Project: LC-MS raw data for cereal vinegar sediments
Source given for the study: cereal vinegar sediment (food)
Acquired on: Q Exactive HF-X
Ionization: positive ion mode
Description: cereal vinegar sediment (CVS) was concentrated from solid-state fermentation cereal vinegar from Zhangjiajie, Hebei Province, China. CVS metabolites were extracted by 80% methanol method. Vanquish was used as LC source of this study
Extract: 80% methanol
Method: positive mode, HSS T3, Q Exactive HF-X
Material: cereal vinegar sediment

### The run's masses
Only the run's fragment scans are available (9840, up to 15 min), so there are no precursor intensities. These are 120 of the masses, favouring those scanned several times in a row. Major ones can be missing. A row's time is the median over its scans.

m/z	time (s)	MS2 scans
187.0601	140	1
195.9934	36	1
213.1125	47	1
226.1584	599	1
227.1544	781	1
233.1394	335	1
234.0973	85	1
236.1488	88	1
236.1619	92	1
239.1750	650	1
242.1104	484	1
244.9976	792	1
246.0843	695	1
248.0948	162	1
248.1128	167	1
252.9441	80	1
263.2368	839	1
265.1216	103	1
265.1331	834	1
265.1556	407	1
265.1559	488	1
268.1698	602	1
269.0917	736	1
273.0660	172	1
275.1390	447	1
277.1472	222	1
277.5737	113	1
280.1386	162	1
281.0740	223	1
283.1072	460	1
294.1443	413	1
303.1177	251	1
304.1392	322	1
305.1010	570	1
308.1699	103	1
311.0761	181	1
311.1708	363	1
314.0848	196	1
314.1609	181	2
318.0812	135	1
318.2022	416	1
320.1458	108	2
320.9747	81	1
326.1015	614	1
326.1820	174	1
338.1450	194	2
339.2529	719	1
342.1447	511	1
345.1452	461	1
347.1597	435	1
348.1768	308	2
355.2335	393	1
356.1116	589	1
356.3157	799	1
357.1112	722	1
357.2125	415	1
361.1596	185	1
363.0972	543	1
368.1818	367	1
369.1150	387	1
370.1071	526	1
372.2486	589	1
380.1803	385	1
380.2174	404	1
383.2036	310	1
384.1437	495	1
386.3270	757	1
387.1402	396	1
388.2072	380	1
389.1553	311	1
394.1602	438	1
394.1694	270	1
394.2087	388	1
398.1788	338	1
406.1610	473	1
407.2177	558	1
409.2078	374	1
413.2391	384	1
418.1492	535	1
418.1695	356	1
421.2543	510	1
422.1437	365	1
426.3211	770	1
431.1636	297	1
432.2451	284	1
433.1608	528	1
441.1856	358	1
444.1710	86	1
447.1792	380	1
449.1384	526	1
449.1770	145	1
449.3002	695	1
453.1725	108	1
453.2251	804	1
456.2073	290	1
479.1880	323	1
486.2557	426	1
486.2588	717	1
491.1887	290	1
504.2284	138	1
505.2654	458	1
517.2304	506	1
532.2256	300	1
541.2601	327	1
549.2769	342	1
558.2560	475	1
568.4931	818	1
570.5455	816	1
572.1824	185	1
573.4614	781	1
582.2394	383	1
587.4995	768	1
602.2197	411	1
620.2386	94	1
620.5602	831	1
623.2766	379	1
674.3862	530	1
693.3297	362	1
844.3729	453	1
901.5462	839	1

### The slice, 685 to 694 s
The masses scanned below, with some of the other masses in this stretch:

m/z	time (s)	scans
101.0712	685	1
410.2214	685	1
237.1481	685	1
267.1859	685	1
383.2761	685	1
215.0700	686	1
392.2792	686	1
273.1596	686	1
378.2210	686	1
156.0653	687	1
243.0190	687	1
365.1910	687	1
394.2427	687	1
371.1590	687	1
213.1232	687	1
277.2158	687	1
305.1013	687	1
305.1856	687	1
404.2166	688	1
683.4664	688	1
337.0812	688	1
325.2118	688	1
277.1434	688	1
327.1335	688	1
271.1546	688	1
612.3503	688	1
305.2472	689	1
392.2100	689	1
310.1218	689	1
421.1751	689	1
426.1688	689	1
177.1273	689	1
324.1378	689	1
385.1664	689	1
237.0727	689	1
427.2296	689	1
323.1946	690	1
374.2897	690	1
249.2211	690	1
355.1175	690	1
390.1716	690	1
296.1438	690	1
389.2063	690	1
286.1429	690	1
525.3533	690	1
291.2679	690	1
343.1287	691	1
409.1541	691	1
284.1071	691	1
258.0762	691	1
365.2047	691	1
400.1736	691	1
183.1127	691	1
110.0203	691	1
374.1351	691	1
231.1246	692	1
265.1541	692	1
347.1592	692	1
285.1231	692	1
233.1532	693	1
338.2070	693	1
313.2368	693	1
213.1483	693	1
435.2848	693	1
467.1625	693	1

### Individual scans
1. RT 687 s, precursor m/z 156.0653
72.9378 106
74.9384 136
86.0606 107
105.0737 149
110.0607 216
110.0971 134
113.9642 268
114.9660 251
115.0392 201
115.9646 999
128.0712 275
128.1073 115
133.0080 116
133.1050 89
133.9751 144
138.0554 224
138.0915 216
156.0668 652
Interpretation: Ion formula probably C7H10NO3+. This spectrum alone may not be enough to confirm it.

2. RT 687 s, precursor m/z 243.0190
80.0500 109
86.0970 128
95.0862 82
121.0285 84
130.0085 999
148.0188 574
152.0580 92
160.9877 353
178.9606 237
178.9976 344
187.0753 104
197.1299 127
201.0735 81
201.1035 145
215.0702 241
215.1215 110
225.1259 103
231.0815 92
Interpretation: Fragments with one fitting formula: 80.0500 C5H6N+.

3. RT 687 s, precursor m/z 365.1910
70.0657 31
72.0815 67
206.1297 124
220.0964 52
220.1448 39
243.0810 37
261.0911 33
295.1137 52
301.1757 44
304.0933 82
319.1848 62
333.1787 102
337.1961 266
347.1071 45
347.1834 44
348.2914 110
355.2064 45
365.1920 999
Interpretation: Losses from the precursor: CH2O2 + H2O to 301.1757. Fragments with one fitting formula: 72.0815 C4H10N+, 70.0657 C4H8N+.

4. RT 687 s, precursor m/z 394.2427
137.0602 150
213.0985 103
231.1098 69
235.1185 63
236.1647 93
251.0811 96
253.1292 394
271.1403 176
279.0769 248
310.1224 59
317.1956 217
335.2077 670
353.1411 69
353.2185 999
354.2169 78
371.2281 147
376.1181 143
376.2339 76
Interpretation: Candidate ion formulas, none certain: C18H36NO8+ 0.86. Under C18H36NO8+: fragment formulas: 376.2339 C18H34NO7+, 353.2185 C16H33O8+, 335.2077 C16H31O7+, 271.1403 C10H23O8+, 253.1292 C10H21O7+, 235.1185 C10H19O6+, 213.0985 C7H17O7+, 137.0602 C8H9O2+.

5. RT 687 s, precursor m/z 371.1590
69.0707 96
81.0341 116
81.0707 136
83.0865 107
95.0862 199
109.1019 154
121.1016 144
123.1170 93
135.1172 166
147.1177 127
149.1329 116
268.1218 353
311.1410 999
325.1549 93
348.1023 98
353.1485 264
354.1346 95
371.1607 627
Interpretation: Candidate ion formulas, none certain: C20H23N2O5+ 0.67. Top candidate: [M+H]+ of C20H22N2O5. Under C20H23N2O5+: assigned ions: 354.1346 C20H20NO5+, 311.1410 C18H19N2O3+, 149.1329 C11H17+, 147.1177 C11H15+, 135.1172 C10H15+, 123.1170 C9H15+, 121.1016 C9H13+, 109.1019 C8H13+, 95.0862 C7H11+, 83.0865 C6H11+, 81.0707 C6H9+, 81.0341 C5H5O+, 69.0707 C5H9+.

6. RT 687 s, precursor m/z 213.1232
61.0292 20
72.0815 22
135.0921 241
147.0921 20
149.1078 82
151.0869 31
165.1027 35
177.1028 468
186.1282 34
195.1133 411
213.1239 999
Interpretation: Likely formula C10H16N2O3 ([M+H]+, ion C10H17N2O3+). Likely class: Diazines.
Peak assignments:
m/z 61.0292 C2H5O2+
m/z 72.0815 C4H10N+
m/z 135.0921 C8H11N2+ (loss of C2H6O3)
m/z 147.0921 C9H11N2+
m/z 149.1078 C9H13N2+ (loss of CH2O2 + H2O)
m/z 151.0869 C8H11N2O+ (loss of C2H6O2)
m/z 165.1027 C9H13N2O+ (loss of CH4O2)
m/z 177.1028 C10H13N2O+ (loss of 2 H2O)
m/z 195.1133 C10H15N2O2+ (loss of H2O)
m/z 213.1239 precursor
Possible structures for C10H16N2O3 [M+H]+ (probability):
Cc1cnc(C)c(CC(O)C(O)CO)n1 (in silico) (0.08)
4-(5,6-dimethylpyrazin-2-yl)butane-1,2,3-triol, Cc1ncc(CC(O)C(O)CO)nc1C (0.07)
Cc1cnc(CC(O)C(O)CO)c(C)n1 (in silico) (0.04)
other (0.81)

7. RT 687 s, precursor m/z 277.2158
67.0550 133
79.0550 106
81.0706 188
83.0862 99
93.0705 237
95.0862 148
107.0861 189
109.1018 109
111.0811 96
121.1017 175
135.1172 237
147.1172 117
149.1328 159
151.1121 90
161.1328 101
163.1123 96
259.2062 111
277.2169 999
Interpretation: Ion formula C18H29O2+; adduct and structure open.
Peak assignments:
m/z 67.0550 C5H7+
m/z 79.0550 C6H7+
m/z 81.0706 C6H9+
m/z 83.0862 C6H11+
m/z 93.0705 C7H9+
m/z 95.0862 C7H11+
m/z 107.0861 C8H11+
m/z 109.1018 C8H13+
m/z 111.0811 C7H11O+
m/z 121.1017 C9H13+
m/z 135.1172 C10H15+
m/z 147.1172 C11H15+
m/z 149.1328 C11H17+
m/z 151.1121 C10H15O+
m/z 161.1328 C12H17+
m/z 163.1123 C11H15O+
m/z 259.2062 C18H27O+ (loss of H2O)
m/z 277.2169 precursor

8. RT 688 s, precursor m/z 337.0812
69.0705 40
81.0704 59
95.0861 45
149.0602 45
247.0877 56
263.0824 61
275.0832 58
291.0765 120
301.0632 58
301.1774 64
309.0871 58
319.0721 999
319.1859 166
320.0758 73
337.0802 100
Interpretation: Losses from the precursor: H2O to 319.0721, CH2O2 to 291.0765. Candidate ion formulas, none certain: C18H13N2O5+ 0.67; C9H23O9P2+ 0.21; C10H17N4O7S+ 0.08. Top candidate: [M+H]+ of C18H12N2O5. Under C18H13N2O5+: fragments: 319.0721 C18H11N2O4+, 275.0832 C17H11N2O2+, 263.0824 C16H11N2O2+, 247.0877 C16H11N2O+.

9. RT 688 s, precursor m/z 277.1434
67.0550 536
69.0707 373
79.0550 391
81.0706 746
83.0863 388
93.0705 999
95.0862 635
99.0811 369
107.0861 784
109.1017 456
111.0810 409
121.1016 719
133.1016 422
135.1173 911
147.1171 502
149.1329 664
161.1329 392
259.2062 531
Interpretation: Ion formula probably C16H21O4+.
Peak assignments:
m/z 67.0550 C5H7+
m/z 69.0707 C5H9+
m/z 79.0550 C6H7+
m/z 81.0706 C6H9+
m/z 83.0863 C6H11+
m/z 93.0705 C7H9+
m/z 95.0862 C7H11+
m/z 99.0811 C6H11O+
m/z 107.0861 C8H11+
m/z 109.1017 C8H13+
m/z 111.0810 C7H11O+
m/z 121.1016 C9H13+
m/z 133.1016 C10H13+
m/z 135.1173 C10H15+
m/z 147.1171 C11H15+
m/z 149.1329 C11H17+
m/z 161.1329 C12H17+

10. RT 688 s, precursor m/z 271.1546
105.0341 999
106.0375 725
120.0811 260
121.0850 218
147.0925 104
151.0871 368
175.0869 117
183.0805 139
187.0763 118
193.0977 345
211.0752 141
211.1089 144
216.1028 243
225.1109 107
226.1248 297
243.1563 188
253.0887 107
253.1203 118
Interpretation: Fragments with one fitting formula: 151.0871 C8H11N2O+, 147.0925 C9H11N2+, 120.0811 C8H10N+.

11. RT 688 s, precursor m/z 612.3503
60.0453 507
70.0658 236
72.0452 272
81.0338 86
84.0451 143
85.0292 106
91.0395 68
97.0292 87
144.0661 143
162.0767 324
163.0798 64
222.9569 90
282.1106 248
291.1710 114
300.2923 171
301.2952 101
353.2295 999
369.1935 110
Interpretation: Fragments with one fitting formula: 162.0767 C6H12NO4+, 144.0661 C6H10NO3+, 97.0292 C5H5O2+, 91.0395 C3H7O3+, 85.0292 C4H5O2+, 84.0451 C4H6NO+, 81.0338 C5H5O+, 72.0452 C3H6NO+, 70.0658 C4H8N+.

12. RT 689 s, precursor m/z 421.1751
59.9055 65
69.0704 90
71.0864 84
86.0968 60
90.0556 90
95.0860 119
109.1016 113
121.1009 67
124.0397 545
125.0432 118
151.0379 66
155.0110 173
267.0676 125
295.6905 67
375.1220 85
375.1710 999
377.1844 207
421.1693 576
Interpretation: Losses from the precursor: CH2O2 to 375.1710. Fragments with one fitting formula: 124.0397 C6H6NO2+, 109.1016 C8H13+, 95.0860 C7H11+, 90.0556 C3H8NO2+, 86.0968 C5H12N+, 71.0864 C5H11+, 69.0704 C5H9+.

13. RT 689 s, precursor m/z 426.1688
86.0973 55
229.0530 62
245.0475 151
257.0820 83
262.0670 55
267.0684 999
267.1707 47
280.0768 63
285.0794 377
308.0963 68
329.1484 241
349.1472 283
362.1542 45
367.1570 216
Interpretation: Fragments with one fitting formula: 86.0973 C5H12N+. Candidate ion formulas, none certain: C19H28N3O6S+ 0.17.

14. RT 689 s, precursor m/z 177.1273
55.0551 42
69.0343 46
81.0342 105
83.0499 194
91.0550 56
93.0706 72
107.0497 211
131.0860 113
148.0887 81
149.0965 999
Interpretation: Ion formula C12H17O+; adduct and structure open.
Peak assignments:
m/z 55.0551 C4H7+
m/z 69.0343 C4H5O+
m/z 81.0342 C5H5O+ (loss of C7H12)
m/z 83.0499 C5H7O+ (loss of C7H10)
m/z 91.0550 C7H7+ (loss of C5H10O)
m/z 93.0706 C7H9+ (loss of C5H8O)
m/z 107.0497 C7H7O+ (loss of C5H10)
m/z 131.0860 C10H11+ (loss of C2H6O)
m/z 149.0965 C10H13O+ (loss of C2H4)

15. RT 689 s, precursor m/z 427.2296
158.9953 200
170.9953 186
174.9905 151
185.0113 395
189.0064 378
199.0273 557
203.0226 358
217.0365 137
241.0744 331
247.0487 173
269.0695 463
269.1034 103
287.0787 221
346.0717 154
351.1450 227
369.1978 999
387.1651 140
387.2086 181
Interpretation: Not annotated.

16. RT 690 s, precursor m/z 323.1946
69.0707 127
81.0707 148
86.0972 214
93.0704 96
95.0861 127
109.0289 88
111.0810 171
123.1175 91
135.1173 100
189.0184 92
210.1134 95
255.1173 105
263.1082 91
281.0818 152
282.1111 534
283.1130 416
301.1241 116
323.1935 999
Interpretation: Fragments with one fitting formula: 135.1173 C10H15+, 123.1175 C9H15+, 111.0810 C7H11O+, 109.0289 C6H5O2+, 95.0861 C7H11+, 93.0704 C7H9+, 86.0972 C5H12N+, 81.0707 C6H9+, 69.0707 C5H9+.

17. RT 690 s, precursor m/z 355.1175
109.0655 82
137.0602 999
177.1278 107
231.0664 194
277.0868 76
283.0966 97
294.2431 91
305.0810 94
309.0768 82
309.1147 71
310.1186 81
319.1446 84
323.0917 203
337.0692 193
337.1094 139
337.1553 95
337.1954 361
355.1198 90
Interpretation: Likely formula C20H18O6 ([M+H]+, ion C20H19O6+).
Peak assignments:
m/z 109.0655 C7H9O+
m/z 137.0602 C8H9O2+
m/z 231.0664 C13H11O4+
m/z 277.0868 C18H13O3+ (loss of C2H6O3)
m/z 309.0768 C18H13O5+ (loss of C2H6O)
m/z 337.1094 C20H17O5+ (loss of H2O)
m/z 355.1198 precursor

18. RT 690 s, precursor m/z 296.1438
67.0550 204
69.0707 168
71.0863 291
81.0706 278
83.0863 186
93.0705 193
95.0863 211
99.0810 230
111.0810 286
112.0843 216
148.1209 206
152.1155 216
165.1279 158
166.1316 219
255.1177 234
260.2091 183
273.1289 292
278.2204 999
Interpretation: Fragments with one fitting formula: 165.1279 C11H17O+, 111.0810 C7H11O+, 99.0810 C6H11O+, 95.0863 C7H11+, 93.0705 C7H9+, 83.0863 C6H11+, 81.0706 C6H9+, 71.0863 C5H11+, 69.0707 C5H9+, 67.0550 C5H7+.

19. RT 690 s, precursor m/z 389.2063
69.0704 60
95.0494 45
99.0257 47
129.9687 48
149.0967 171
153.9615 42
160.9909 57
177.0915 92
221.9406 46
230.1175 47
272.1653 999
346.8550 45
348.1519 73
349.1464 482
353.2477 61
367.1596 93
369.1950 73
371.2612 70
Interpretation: Fragments with one fitting formula: 149.0967 C10H13O+, 69.0704 C5H9+.

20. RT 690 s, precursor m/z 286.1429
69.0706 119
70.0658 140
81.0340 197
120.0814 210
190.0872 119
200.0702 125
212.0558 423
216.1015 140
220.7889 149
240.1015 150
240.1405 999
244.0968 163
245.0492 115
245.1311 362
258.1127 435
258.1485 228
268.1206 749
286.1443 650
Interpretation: Losses from the precursor: CO to 258.1485, C2H4 to 258.1127, C3H6 to 244.0968, C2H6O to 240.1015. Fragments with one fitting formula: 120.0814 C8H10N+, 81.0340 C5H5O+, 70.0658 C4H8N+, 69.0706 C5H9+.

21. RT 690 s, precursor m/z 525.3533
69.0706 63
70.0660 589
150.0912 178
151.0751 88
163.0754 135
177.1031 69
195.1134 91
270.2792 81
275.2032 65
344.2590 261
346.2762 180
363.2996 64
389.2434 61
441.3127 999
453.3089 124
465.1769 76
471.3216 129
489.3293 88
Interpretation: Fragments with one fitting formula: 69.0706 C5H9+.

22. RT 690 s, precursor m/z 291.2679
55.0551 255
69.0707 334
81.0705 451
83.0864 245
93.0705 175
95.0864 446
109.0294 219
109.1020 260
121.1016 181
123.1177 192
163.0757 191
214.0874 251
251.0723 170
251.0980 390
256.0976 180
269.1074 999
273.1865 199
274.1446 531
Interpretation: Likely formula C20H34O ([M+H]+, ion C20H35O+). Much of the strong signal is not assigned to this ion.

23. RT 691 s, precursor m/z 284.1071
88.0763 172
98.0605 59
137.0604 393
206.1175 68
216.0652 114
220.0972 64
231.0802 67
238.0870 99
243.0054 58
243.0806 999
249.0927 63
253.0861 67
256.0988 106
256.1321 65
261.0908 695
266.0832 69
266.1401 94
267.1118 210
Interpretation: Fragments with one fitting formula: 137.0604 C8H9O2+, 98.0605 C5H8NO+, 88.0763 C4H10NO+.

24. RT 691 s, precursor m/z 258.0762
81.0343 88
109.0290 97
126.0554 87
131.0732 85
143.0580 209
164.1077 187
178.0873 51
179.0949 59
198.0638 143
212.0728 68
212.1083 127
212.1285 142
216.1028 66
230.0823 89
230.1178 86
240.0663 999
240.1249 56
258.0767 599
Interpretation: Ion formula probably C14H12NO4+.
Peak assignments:
m/z 81.0343 C5H5O+
m/z 109.0290 C6H5O2+
m/z 126.0554 C6H8NO2+
m/z 230.0823 C13H12NO3+ (loss of CO)
m/z 240.0663 C14H10NO3+ (loss of H2O)
m/z 258.0767 precursor

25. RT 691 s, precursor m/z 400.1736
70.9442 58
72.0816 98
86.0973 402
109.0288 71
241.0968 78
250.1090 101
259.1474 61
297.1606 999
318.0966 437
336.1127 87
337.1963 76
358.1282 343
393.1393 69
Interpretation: Losses from the precursor: C3H6 to 358.1282. Fragments with one fitting formula: 109.0288 C6H5O2+, 86.0973 C5H12N+, 72.0816 C4H10N+.

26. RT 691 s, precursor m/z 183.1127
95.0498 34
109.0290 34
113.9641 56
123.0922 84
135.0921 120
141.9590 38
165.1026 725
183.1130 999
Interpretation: Ion formula C9H15N2O2+; adduct and structure open.
Peak assignments:
m/z 95.0498 C6H7O+ (loss of C3H8N2O)
m/z 109.0290 C6H5O2+ (loss of C3H10N2)
m/z 123.0922 C7H11N2+ (loss of C2H4O2)
m/z 135.0921 C8H11N2+ (loss of CH4O2)
m/z 165.1026 C9H13N2O+ (loss of H2O)
m/z 183.1130 precursor

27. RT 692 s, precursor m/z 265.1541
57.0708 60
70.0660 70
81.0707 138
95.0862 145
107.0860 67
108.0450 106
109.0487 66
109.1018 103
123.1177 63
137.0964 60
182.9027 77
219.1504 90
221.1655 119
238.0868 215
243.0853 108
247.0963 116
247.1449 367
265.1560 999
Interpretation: Ion formula probably C14H21N2O3+.
Peak assignments:
m/z 57.0708 C4H9+
m/z 70.0660 C4H8N+
m/z 81.0707 C6H9+
m/z 95.0862 C7H11+
m/z 107.0860 C8H11+
m/z 108.0450 C6H6NO+
m/z 109.1018 C8H13+
m/z 123.1177 C9H15+
m/z 137.0964 C9H13O+
m/z 219.1504 C13H19N2O+ (loss of CH2O2)
m/z 221.1655 C13H21N2O+ (loss of CO2)
m/z 247.1449 C14H19N2O2+ (loss of H2O)
m/z 265.1560 precursor

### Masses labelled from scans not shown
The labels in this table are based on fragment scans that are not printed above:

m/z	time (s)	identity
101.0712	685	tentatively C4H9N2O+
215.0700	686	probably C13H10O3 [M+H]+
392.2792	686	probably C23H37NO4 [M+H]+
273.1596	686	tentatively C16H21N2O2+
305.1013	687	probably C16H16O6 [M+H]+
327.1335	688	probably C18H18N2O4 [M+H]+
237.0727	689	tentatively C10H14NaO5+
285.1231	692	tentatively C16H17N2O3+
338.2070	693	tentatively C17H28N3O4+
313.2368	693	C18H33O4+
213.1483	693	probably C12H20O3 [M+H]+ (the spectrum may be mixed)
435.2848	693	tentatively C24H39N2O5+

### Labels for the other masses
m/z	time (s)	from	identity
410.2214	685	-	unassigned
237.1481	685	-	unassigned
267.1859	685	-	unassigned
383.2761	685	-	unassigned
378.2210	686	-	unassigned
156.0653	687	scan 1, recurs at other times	tentatively C7H10NO3+ (perhaps background, or a peak's tail)
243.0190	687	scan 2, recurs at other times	unassigned (perhaps background, or a peak's tail)
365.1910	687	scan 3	unassigned
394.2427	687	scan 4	unassigned
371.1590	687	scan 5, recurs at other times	unassigned (perhaps background, or a peak's tail)
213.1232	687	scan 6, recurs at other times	probably C10H16N2O3 [M+H]+ (perhaps background, or a peak's tail)
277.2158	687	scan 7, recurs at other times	C18H29O2+ (perhaps background, or a peak's tail)
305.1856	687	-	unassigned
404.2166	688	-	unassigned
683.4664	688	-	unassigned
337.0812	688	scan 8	unassigned
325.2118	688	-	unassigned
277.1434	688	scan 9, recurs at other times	tentatively C16H21O4+ (perhaps background, or a peak's tail)
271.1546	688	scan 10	unassigned
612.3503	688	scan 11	unassigned
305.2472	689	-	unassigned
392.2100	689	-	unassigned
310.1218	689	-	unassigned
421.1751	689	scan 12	unassigned
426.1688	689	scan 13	unassigned
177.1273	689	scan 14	C12H17O+
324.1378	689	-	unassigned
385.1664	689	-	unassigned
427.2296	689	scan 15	unassigned
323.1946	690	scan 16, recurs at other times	unassigned (perhaps background, or a peak's tail)
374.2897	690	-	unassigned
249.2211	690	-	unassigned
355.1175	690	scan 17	probably C20H18O6 [M+H]+
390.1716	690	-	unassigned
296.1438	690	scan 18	unassigned
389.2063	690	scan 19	unassigned
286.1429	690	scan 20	unassigned
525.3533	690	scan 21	unassigned
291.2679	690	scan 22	probably C20H34O [M+H]+ (the spectrum may be mixed)
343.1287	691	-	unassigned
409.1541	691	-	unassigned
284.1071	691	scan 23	unassigned
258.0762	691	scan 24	tentatively C14H12NO4+
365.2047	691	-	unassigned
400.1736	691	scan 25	unassigned
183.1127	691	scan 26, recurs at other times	C9H15N2O2+ (perhaps background, or a peak's tail)
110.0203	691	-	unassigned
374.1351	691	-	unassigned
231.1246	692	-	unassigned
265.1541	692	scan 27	tentatively C14H21N2O3+
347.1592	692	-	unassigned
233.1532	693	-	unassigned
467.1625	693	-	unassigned